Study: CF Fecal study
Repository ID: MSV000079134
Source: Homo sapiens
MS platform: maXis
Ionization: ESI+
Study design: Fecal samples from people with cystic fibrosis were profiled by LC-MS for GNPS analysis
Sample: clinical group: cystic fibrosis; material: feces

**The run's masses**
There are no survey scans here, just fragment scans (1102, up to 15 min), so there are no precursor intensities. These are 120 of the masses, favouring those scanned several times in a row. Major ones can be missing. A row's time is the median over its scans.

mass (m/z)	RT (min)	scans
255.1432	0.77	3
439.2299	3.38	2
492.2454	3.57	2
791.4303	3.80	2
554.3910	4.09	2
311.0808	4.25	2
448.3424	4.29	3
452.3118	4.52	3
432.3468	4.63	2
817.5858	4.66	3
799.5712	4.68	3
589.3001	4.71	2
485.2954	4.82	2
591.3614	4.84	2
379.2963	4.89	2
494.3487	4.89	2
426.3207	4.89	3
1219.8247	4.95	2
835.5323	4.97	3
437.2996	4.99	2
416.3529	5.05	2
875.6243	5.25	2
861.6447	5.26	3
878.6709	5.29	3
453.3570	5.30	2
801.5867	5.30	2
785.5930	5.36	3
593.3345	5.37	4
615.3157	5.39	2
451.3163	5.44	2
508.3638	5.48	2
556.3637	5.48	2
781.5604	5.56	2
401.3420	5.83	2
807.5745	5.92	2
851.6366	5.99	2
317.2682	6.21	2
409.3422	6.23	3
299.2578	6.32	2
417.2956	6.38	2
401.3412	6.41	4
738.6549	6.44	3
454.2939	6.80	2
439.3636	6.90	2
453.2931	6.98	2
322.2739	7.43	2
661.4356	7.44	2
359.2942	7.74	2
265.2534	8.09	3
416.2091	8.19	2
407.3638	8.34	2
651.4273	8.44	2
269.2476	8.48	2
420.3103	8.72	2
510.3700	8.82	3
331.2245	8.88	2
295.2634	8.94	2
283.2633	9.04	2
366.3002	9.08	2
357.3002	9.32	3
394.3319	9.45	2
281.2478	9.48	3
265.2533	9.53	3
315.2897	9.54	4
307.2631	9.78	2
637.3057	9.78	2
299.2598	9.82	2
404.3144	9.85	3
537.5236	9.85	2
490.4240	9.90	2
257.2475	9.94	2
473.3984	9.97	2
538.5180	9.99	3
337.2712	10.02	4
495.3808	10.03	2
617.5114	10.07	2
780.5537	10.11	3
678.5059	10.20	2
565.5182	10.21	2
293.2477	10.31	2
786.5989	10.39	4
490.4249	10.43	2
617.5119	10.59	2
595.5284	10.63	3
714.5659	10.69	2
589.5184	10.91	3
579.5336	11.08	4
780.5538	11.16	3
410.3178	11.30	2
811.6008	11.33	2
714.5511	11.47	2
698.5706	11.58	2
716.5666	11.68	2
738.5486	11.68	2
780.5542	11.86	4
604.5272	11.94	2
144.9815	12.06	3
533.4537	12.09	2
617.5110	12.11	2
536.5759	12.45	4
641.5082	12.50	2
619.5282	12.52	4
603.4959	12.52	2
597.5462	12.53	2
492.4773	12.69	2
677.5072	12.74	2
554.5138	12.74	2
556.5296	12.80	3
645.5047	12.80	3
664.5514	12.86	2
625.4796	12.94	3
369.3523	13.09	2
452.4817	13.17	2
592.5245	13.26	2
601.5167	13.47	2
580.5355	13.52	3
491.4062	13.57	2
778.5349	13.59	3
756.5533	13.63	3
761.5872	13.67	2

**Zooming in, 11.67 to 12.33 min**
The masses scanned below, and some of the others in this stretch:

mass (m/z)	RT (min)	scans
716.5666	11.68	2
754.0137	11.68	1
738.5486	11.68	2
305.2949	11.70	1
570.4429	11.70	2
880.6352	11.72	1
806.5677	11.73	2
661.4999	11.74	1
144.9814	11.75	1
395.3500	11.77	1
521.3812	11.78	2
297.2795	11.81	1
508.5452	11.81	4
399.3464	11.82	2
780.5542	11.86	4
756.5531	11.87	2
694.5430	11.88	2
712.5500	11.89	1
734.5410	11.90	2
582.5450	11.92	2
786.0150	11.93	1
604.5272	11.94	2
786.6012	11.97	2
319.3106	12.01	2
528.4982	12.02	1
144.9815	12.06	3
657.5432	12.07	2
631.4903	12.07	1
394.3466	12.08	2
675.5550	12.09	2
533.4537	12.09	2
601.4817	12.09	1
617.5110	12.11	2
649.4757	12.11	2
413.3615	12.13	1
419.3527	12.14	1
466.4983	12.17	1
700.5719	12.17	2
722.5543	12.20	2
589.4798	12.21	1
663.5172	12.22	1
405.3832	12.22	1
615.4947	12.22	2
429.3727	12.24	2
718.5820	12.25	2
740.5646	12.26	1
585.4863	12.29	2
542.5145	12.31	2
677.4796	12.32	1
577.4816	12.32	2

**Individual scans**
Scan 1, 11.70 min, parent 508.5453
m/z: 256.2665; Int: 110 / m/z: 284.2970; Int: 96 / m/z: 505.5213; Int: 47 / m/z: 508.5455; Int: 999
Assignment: Tentative composition C34H70NO+.

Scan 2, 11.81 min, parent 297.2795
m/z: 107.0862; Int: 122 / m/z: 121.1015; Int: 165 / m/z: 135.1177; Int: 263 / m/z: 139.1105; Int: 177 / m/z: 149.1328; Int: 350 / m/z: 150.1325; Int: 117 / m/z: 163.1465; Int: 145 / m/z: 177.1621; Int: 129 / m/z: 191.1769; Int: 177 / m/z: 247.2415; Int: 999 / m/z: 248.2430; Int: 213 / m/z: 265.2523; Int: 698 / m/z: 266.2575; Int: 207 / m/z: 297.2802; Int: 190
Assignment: Composition C19H37O2+; not identified further. May be an in-source fragment. Estimated probability 0.95.
Fragment ions: 297.2802 = precursor | 265.2523 = C18H33O+ loss of CH4O | 247.2415 = C18H31+ | 149.1328 = C11H17+ | 139.1105 = C9H15O+ | 121.1015 = C9H13+ | 107.0862 = C8H11+

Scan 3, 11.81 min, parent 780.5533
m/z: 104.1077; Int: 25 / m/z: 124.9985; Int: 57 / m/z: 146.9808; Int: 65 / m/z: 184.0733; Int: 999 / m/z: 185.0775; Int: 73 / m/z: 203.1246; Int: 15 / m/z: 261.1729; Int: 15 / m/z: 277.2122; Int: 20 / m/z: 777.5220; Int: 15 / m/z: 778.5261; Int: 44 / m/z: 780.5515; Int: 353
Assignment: C44H79NO8P+; most likely C44H78NO8P as [M+H]+. No structure assigned. This scan alone may not settle the call. Estimated probability 0.85.
Fragment ions: 780.5515 = precursor | 184.0733 = C5H15NO4P+

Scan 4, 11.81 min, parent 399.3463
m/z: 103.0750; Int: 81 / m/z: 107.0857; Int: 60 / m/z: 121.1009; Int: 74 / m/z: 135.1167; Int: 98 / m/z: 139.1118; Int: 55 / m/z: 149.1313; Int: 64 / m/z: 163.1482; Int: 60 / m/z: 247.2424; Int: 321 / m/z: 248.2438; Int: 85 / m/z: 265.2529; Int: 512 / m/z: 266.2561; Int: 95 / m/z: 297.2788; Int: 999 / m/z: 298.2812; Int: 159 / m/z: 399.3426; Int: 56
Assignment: C24H47O4+; most likely C24H46O4 as [M+H]+. No structure assigned. Estimated probability 0.99.
Fragment ions: 399.3426 = precursor | 297.2788 = C19H37O2+ | 265.2529 = C18H33O+ | 163.1482 = C12H19+ | 149.1313 = C11H17+ | 139.1118 = C9H15O+ | 135.1167 = C10H15+ | 121.1009 = C9H13+ | 107.0857 = C8H11+ | 103.0750 = C5H11O2+

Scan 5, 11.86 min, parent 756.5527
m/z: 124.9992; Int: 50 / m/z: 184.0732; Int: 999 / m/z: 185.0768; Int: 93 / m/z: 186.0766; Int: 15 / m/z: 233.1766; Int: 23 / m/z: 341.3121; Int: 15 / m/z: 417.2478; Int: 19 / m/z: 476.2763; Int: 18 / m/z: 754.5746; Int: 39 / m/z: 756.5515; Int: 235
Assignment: Level 3: PC 34:3 | C42H78NO8P | [M+H]+.
Fragment ions: 756.5515 = precursor | 184.0732 = C5H15NO4P+ | 124.9992 = C2H6O4P+

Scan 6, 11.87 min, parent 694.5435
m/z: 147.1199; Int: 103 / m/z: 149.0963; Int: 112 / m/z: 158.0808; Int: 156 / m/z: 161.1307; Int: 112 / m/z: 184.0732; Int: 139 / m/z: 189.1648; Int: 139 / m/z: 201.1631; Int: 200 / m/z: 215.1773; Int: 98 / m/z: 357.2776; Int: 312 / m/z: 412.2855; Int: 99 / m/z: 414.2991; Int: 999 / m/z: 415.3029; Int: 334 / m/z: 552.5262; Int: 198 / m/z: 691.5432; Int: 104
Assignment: Tentative composition C44H72NO5+. This scan alone may not settle the call. Estimated probability 0.75.
Fragment ions: 552.5262 = C39H68O+• | 414.2991 = C26H40NO3+ | 412.2855 = C26H38NO3+ | 357.2776 = C24H37O2+ | 201.1631 = C15H21+ | 158.0808 = C7H12NO3+ | 149.0963 = C10H13O+

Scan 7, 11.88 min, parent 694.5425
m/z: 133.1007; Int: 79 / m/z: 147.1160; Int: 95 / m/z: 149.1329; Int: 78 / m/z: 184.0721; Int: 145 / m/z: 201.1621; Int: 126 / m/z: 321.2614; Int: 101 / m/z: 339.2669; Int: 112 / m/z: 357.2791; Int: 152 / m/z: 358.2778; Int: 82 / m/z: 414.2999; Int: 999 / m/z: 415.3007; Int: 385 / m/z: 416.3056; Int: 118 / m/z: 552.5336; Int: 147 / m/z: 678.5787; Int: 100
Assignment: [M+H-H2O]+ of C44H73NO6; a weak lead is CCCCCC=CCC=CCCCCCCCC(=O)OC1CCC2(C)C(CCC3C2CC(O)C2(C)C(C(C)CCC(=O)NCC(=O)O)CCC32)C1 or something close to it. Estimated probability 0.51.
Fragment ions: 414.2999 = C26H40NO3+ | 357.2791 = C24H37O2+ | 339.2669 = C24H35O+ | 321.2614 = C17H37O5+ | 201.1621 = C15H21+ | 149.1329 = C11H17+ | 147.1160 = C11H15+ | 133.1007 = C10H13+

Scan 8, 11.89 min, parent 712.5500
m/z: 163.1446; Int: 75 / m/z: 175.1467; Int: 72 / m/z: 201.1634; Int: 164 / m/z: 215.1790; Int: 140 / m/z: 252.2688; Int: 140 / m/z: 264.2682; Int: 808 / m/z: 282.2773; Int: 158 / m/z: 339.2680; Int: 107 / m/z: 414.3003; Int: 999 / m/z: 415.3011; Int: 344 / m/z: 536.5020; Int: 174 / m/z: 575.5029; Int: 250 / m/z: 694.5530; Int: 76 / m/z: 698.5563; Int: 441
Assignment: C44H74NO6+; most likely C44H73NO6 as [M+H]+. No structure assigned. Estimated probability 0.82.
Fragment ions: 575.5029 = C37H67O4+ | 536.5020 = C34H66NO3+ | 414.3003 = C26H40NO3+ | 339.2680 = C24H35O+ | 282.2773 = C18H36NO+ | 264.2682 = C18H34N+ | 252.2688 = C17H34N+ | 215.1790 = C16H23+ | 201.1634 = C15H21+ | 175.1467 = C13H19+
Candidates for C44H73NO6 [M+H]+, with the chance of each: CCCCCC=CCC=CCCCCCCCC(=O)OC1CCC2(C)C(CCC3C2CC(O)C2(C)C(C(C)CCC(=O)NCC(=O)O)CCC32)C1 (0.47) | CCCCCC=CCC=CCCCCCCCC(=O)OC1CCC2(C)C(C1)CC(O)C1C2CCC2(C)C(C(C)CCC(=O)NCC(=O)O)CCC12 (in silico) (0.05) | something else (0.48)

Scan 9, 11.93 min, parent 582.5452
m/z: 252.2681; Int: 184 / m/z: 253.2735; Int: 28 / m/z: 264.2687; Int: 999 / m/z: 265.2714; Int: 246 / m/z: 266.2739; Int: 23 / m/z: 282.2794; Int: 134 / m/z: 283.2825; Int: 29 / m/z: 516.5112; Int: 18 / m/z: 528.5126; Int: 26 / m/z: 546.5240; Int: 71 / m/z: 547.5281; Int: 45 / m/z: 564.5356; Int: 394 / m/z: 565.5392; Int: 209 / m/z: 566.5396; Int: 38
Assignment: C36H72NO4+; most likely C36H71NO4 as [M+H]+. No structure assigned. Estimated probability 1.00. Likely class: Sphingolipids.
Fragment ions: 564.5356 = C36H70NO3+ loss of H2O | 546.5240 = C36H68NO2+ loss of 2 H2O | 282.2794 = C18H36NO+ | 264.2687 = C18H34N+ | 252.2681 = C17H34N+

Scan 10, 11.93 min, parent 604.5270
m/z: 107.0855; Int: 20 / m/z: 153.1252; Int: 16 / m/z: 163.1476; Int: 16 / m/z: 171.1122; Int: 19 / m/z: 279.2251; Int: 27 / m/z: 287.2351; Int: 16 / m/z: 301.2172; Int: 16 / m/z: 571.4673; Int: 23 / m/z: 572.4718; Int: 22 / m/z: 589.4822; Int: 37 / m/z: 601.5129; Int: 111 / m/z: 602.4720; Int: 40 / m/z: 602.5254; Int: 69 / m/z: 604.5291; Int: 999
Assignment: Appears at about the same time as scan 9, and together they fit one molecule, C36H71NO4, as [M+H]+ there and [M+Na]+ here. That would make the ion C36H71NNaO4+.

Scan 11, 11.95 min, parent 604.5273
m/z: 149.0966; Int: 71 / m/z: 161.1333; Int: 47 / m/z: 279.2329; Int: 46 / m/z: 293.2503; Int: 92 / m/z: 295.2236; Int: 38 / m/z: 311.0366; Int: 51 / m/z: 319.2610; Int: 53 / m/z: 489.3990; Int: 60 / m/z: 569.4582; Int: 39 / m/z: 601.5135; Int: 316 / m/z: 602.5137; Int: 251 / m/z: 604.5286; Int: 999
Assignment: Elutes with scan 9, and together they fit one molecule, C36H71NO4, as [M+H]+ there and [M+Na]+ here. So this ion is probably C36H71NNaO4+.

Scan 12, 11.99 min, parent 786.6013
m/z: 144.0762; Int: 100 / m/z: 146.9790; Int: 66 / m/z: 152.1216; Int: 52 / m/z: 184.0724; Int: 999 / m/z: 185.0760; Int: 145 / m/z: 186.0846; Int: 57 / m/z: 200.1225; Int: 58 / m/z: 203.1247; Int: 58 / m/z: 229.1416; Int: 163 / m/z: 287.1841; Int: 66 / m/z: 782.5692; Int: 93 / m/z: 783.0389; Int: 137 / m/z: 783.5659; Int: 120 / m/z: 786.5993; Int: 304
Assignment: Composition C44H85NO8P+; not identified further. Estimated probability 0.99. Likely class: Glycerophospholipids.
Fragment ions: 786.5993 = precursor | 287.1841 = C15H27O5+ | 229.1416 = C12H21O4+ | 184.0724 = C5H15NO4P+

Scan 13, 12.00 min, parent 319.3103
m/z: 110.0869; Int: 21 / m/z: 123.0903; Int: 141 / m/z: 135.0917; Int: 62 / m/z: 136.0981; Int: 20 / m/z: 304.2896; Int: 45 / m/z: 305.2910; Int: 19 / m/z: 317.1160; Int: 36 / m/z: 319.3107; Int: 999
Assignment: Composition C21H39N2+; not identified further. This scan alone may not settle the call.

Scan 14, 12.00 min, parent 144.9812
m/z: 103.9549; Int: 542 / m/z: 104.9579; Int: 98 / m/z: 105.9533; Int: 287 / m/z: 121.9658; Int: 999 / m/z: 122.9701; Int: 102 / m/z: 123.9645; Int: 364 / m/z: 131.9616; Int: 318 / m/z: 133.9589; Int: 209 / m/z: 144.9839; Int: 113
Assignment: Likely inorganic or metal-containing ion. Estimated probability 0.80.

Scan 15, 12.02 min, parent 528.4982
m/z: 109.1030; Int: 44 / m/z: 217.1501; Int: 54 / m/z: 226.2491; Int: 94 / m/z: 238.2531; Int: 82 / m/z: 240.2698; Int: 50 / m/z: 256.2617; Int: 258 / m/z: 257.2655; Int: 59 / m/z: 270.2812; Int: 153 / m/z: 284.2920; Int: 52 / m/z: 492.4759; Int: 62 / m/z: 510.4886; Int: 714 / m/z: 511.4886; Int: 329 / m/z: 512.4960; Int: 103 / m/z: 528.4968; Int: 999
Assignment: C32H66NO4+; most likely C32H65NO4 as [M+H]+. No structure assigned. Estimated probability 0.92. Likely class: Sphingolipids. This scan alone may not settle the call.
Fragment ions: 528.4968 = precursor | 510.4886 = C32H64NO3+ loss of H2O | 492.4759 = C32H62NO2+ loss of 2 H2O | 256.2617 = C16H34NO+ | 238.2531 = C16H32N+

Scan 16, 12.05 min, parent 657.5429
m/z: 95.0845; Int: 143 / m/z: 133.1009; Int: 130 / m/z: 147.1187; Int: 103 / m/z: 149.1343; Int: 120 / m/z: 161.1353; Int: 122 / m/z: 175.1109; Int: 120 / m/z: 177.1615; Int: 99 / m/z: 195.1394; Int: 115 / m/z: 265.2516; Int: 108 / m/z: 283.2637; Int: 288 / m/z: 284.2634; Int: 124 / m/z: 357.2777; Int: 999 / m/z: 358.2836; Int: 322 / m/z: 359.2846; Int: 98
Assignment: C42H73O5+; most likely C42H72O5 as [M+H]+. No structure assigned. Estimated probability 0.78. Likely class: Steroids and steroid derivatives.
Fragment ions: 357.2777 = C24H37O2+ | 283.2637 = C18H35O2+ | 265.2516 = C18H33O+ | 175.1109 = C12H15O+ | 133.1009 = C10H13+ | 95.0845 = C7H11+

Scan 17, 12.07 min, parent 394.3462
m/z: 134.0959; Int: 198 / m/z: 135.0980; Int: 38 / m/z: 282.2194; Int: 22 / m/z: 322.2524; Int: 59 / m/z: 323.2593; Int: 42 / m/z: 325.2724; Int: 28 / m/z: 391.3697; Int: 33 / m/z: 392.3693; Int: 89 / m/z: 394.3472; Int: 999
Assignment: Tentatively DODPA, CC(C)(C)CC(C)(C)c1ccc(Nc2ccc(C(C)(C)CC(C)(C)C)cc2)cc1 (C28H43N, [M+H]+). Estimated probability 0.67. Likely class: Benzene and substituted derivatives.
Fragment ions: 394.3472 = precursor | 323.2593 = C23H33N+• | 322.2524 = C23H32N+ loss of C5H12 | 282.2194 = C20H28N+ | 134.0959 = C9H12N+
Candidates for C28H43N [M+H]+, with the chance of each: DODPA, CC(C)(C)CC(C)(C)c1ccc(Nc2ccc(C(C)(C)CC(C)(C)C)cc2)cc1 (0.67) | CCCCCC(C)(C)c1ccc(Nc2ccc(C(C)(C)CCCCC)cc2)cc1 (0.12) | CCC(C)(C)C(C)(C)c1ccc(Nc2ccc(C(C)(C)C(C)(C)CC)cc2)cc1 (0.04) | something else (0.17)

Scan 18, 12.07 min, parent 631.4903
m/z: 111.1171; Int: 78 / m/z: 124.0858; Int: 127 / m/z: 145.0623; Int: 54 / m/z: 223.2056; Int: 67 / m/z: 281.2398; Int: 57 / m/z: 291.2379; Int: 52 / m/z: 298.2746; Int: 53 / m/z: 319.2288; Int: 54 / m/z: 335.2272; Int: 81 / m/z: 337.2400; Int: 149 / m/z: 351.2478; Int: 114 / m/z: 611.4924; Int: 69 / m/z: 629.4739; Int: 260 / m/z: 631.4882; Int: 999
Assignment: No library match. Formula: undetermined. Fragments with one fitting formula: 124.0858 C6H10N3+, 111.1171 C8H15+.

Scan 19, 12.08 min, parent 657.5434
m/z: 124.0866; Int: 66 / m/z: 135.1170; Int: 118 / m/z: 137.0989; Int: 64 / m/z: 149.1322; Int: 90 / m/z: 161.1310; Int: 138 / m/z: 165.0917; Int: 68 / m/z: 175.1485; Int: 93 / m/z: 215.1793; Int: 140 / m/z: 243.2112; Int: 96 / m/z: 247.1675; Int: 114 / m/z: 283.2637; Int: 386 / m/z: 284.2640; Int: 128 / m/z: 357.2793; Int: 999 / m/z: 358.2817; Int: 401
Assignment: C42H73O5+; most likely C42H72O5 as [M+H]+. No structure assigned. Estimated probability 0.79. Likely class: Steroids and steroid derivatives.
Fragment ions: 357.2793 = C24H37O2+ | 283.2637 = C18H35O2+ | 247.1675 = C16H23O2+ | 243.2112 = C18H27+ | 215.1793 = C16H23+ | 175.1485 = C13H19+ | 149.1322 = C11H17+ | 135.1170 = C10H15+

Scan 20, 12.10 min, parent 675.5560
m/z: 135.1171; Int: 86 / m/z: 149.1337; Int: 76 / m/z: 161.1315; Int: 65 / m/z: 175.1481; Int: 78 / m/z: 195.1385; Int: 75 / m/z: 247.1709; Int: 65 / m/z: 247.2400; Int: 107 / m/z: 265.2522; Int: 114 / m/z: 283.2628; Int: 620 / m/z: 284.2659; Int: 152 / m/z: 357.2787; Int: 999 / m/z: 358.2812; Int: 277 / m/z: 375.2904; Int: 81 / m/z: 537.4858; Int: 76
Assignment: C42H75O6+; most likely C42H74O6 as [M+H]+. No structure assigned. Estimated probability 0.86. Likely class: Steroids and steroid derivatives.
Fragment ions: 537.4858 = C34H65O4+ | 375.2904 = C24H39O3+ | 357.2787 = C24H37O2+ | 283.2628 = C18H35O2+ | 265.2522 = C18H33O+ | 247.2400 = C18H31+ | 195.1385 = C12H19O2+ | 175.1481 = C13H19+ | 161.1315 = C12H17+ | 135.1171 = C10H15+
Candidates for C42H74O6 [M+H]+, with the chance of each: CCCCCCC(O)CCCCCCCCCCC(=O)OC1CCC2(C)C(CCC3C2CC(O)C2(C)C(C(C)CCC(=O)O)CCC32)C1 (in silico) (0.08) | CCCCCCC(O)CCCCCCCCCCC(=O)OC1CCC2(C)C(C1)CC(O)C1C2CCC2(C)C(C(C)CCC(=O)O)CCC12 (in silico) (0.06) | something else (0.86)

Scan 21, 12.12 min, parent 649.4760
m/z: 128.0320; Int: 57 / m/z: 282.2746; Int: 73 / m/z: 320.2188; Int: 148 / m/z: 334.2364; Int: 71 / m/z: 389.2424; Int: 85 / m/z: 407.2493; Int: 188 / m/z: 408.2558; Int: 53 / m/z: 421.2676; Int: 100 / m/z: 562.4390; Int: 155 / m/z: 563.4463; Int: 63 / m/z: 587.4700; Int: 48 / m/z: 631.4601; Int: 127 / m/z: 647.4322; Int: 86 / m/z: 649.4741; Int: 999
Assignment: Composition C35H66N2NaO7+; not identified further. This scan alone may not settle the call.

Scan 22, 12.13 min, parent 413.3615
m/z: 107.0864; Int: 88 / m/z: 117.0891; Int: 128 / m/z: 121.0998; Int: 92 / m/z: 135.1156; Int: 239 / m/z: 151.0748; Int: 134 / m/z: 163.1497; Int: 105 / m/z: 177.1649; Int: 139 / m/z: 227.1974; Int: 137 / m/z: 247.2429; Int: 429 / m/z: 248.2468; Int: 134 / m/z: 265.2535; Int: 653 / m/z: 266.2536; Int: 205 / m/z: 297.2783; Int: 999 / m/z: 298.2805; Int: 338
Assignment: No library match. Formula: undetermined. Fragments with one fitting formula: 135.1156 C10H15+.

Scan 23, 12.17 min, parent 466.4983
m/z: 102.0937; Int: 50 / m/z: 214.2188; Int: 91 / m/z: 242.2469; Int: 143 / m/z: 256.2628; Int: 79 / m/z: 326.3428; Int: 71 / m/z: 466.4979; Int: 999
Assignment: Composition C31H64NO+; not identified further. Estimated probability 0.96.
Fragment ions: 466.4979 = precursor | 326.3428 = C21H44NO+ | 256.2628 = C16H34NO+ | 242.2469 = C15H32NO+
Candidates for C31H63NO [M+H]+, with the chance of each: N-methyl-N-octadecyldodecanamide, CCCCCCCCCCCCCCCCCCN(C)C(=O)CCCCCCCCCCC (0.22) | something else (0.78)

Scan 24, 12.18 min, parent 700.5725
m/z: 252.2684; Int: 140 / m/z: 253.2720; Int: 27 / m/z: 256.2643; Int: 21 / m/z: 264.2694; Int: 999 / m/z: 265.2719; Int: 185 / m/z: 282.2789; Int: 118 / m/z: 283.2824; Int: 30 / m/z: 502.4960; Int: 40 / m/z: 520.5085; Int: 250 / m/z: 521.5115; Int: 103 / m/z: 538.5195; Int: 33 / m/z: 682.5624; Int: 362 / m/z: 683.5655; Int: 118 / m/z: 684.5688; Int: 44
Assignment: Lipid: HexCer 18:1;O2/16:0 (C40H77NO8, [M+H]+). Double-bond positions are not determined.
Fragment ions: 682.5624 = C40H76NO7+ loss of H2O | 520.5085 = C34H66NO2+ | 282.2789 = C18H36NO+ | 264.2694 = C18H34N+ | 252.2684 = C17H34N+

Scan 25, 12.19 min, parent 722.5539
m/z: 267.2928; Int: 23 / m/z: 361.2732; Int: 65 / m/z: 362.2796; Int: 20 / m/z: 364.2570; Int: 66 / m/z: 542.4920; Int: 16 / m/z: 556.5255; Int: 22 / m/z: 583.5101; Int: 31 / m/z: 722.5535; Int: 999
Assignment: Appears at about the same time as scan 24, and the two masses fit one molecule, C40H77NO8, as [M+H]+ there and [M+Na]+ here. The ion is then C40H77NNaO8+.
Fragment ions: 722.5535 = precursor | 583.5101 = C39H67O3+ | 556.5255 = C34H70NO4+ | 542.4920 = C34H65NNaO2+ | 361.2732 = C23H37O3+

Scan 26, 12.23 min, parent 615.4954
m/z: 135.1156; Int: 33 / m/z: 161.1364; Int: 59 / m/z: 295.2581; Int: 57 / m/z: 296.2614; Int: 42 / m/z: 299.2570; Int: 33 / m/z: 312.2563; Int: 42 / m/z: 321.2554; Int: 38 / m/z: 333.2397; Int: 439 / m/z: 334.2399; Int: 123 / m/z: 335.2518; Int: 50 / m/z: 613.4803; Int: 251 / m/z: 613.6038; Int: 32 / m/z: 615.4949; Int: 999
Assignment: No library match. Tentative formulas, best first: C34H67N2O7+ 0.18. Fragments with one fitting formula: 135.1156 C10H15+.

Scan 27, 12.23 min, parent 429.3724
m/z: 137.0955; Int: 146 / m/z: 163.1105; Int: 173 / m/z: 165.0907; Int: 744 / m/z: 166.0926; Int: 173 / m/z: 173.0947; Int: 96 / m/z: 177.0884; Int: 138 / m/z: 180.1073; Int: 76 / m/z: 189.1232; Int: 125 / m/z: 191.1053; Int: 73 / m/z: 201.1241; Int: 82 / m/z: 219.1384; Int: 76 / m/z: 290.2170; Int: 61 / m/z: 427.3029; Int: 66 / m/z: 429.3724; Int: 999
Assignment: Composition C29H49O2+; not identified further. This scan alone may not settle the call. Estimated probability 0.97.
Fragment ions: 429.3724 = precursor | 219.1384 = C14H19O2+ | 191.1053 = C12H15O2+ | 173.0947 = C12H13O+ | 165.0907 = C10H13O2+ | 163.1105 = C11H15O+ | 137.0955 = C9H13O+

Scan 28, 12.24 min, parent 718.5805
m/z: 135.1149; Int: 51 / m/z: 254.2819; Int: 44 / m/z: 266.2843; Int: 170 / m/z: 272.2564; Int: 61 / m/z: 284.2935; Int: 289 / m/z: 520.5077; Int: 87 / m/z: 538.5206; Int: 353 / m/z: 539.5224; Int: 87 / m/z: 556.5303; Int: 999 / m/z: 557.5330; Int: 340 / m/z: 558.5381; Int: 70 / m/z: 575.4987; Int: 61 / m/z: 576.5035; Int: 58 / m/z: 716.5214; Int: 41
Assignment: A weak lead: HexCer 34:0;O3, C40H79NO9, [M+H]+. Estimated probability 0.57.
Fragment ions: 575.4987 = C37H67O4+ | 556.5303 = C34H70NO4+ | 538.5206 = C34H68NO3+ | 520.5077 = C34H66NO2+ | 284.2935 = C18H38NO+ | 272.2564 = C16H34NO2+ | 266.2843 = C18H36N+

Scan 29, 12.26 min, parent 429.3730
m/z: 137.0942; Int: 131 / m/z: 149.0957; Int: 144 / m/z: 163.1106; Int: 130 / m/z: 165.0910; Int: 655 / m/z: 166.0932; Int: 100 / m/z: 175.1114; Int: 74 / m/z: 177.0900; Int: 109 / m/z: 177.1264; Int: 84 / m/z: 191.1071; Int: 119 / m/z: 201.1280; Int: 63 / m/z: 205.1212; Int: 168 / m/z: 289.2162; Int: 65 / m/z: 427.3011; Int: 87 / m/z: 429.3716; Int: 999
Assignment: Composition C29H49O2+; not identified further. Estimated probability 0.99.
Fragment ions: 429.3716 = precursor | 289.2162 = C19H29O2+ | 205.1212 = C13H17O2+ | 201.1280 = C14H17O+ | 191.1071 = C12H15O2+ | 177.1264 = C12H17O+ | 177.0900 = C11H13O2+ | 175.1114 = C12H15O+ | 165.0910 = C10H13O2+ | 163.1106 = C11H15O+ | 149.0957 = C10H13O+

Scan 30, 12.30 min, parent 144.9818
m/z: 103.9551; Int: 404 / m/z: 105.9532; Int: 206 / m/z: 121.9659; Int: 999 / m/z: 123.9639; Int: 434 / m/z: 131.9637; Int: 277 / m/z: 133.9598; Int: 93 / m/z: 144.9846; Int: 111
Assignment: Likely inorganic or metal-containing ion. Estimated probability 0.80.

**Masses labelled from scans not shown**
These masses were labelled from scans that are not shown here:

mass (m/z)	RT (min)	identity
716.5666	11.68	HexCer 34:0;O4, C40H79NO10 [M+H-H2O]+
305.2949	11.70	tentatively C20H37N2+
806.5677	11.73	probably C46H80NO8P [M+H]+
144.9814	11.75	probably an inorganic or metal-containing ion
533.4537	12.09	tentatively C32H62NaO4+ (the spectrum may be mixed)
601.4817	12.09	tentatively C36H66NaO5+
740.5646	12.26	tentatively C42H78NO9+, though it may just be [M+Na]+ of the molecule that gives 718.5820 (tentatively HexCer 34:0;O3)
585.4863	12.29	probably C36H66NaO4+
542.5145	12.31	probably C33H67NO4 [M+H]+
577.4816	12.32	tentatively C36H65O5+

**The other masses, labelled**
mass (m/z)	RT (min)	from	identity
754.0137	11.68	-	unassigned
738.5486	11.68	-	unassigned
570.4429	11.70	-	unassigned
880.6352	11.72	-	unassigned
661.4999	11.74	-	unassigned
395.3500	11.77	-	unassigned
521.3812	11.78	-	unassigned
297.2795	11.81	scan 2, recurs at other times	probably C19H37O2+ (perhaps background, or a peak's tail)
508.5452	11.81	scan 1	tentatively C34H70NO+
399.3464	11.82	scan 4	probably C24H46O4 [M+H]+
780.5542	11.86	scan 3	probably C44H78NO8P [M+H]+
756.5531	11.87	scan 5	PC 34:3, C42H78NO8P [M+H]+
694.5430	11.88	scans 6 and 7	tentatively CCCCCC=CCC=CCCCCCCCC(=O)OC1CCC2(C)C(CCC3C2CC(O)C2(C)C(C(C)CCC(=O)NCC(=O)O)CCC32)C1 or an isomer, C44H73NO6 [M+H-H2O]+
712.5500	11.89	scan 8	probably C44H73NO6 [M+H]+
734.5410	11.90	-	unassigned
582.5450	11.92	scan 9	probably C36H71NO4 [M+H]+
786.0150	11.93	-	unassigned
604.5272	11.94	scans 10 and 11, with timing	probably [M+Na]+ of the molecule that gives 582.5450 (C36H71NO4)
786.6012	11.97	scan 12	C44H85NO8P+
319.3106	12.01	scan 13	probably C21H39N2+
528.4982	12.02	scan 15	probably C32H65NO4 [M+H]+
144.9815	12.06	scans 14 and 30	probably an inorganic or metal-containing ion
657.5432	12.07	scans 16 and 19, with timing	probably [M+H-H2O]+ of the molecule that gives 675.5550 (C42H74O6)
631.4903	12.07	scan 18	unassigned
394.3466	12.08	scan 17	tentatively DODPA, C28H43N [M+H]+, usually a lab contaminant
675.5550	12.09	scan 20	probably C42H74O6 [M+H]+
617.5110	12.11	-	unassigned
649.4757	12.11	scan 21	probably C35H66N2NaO7+
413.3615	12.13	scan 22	unassigned
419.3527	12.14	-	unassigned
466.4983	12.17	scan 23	C31H64NO+
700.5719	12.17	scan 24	HexCer 18:1;O2/16:0, C40H77NO8 [M+H]+
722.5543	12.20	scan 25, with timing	probably [M+Na]+ of the molecule that gives 700.5719 (HexCer 18:1;O2/16:0)
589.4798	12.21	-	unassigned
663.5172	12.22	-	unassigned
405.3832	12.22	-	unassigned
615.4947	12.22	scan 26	unassigned
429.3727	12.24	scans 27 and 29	probably C29H49O2+
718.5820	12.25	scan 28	tentatively HexCer 34:0;O3, C40H79NO9 [M+H]+
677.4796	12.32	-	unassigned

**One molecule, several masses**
- At 11.92 min, 2 masses probably come from one molecule, C36H71NO4: 582.5450 [M+H]+ and 604.5272 [M+Na]+.
- At 12.09 min, 2 masses probably come from one molecule, C42H74O6: 675.5550 [M+H]+ and 657.5432 [M+H-H2O]+.
- At 12.17 min, 2 masses probably come from one molecule, HexCer 18:1;O2/16:0 (C40H77NO8): 700.5719 [M+H]+ and 722.5543 [M+Na]+.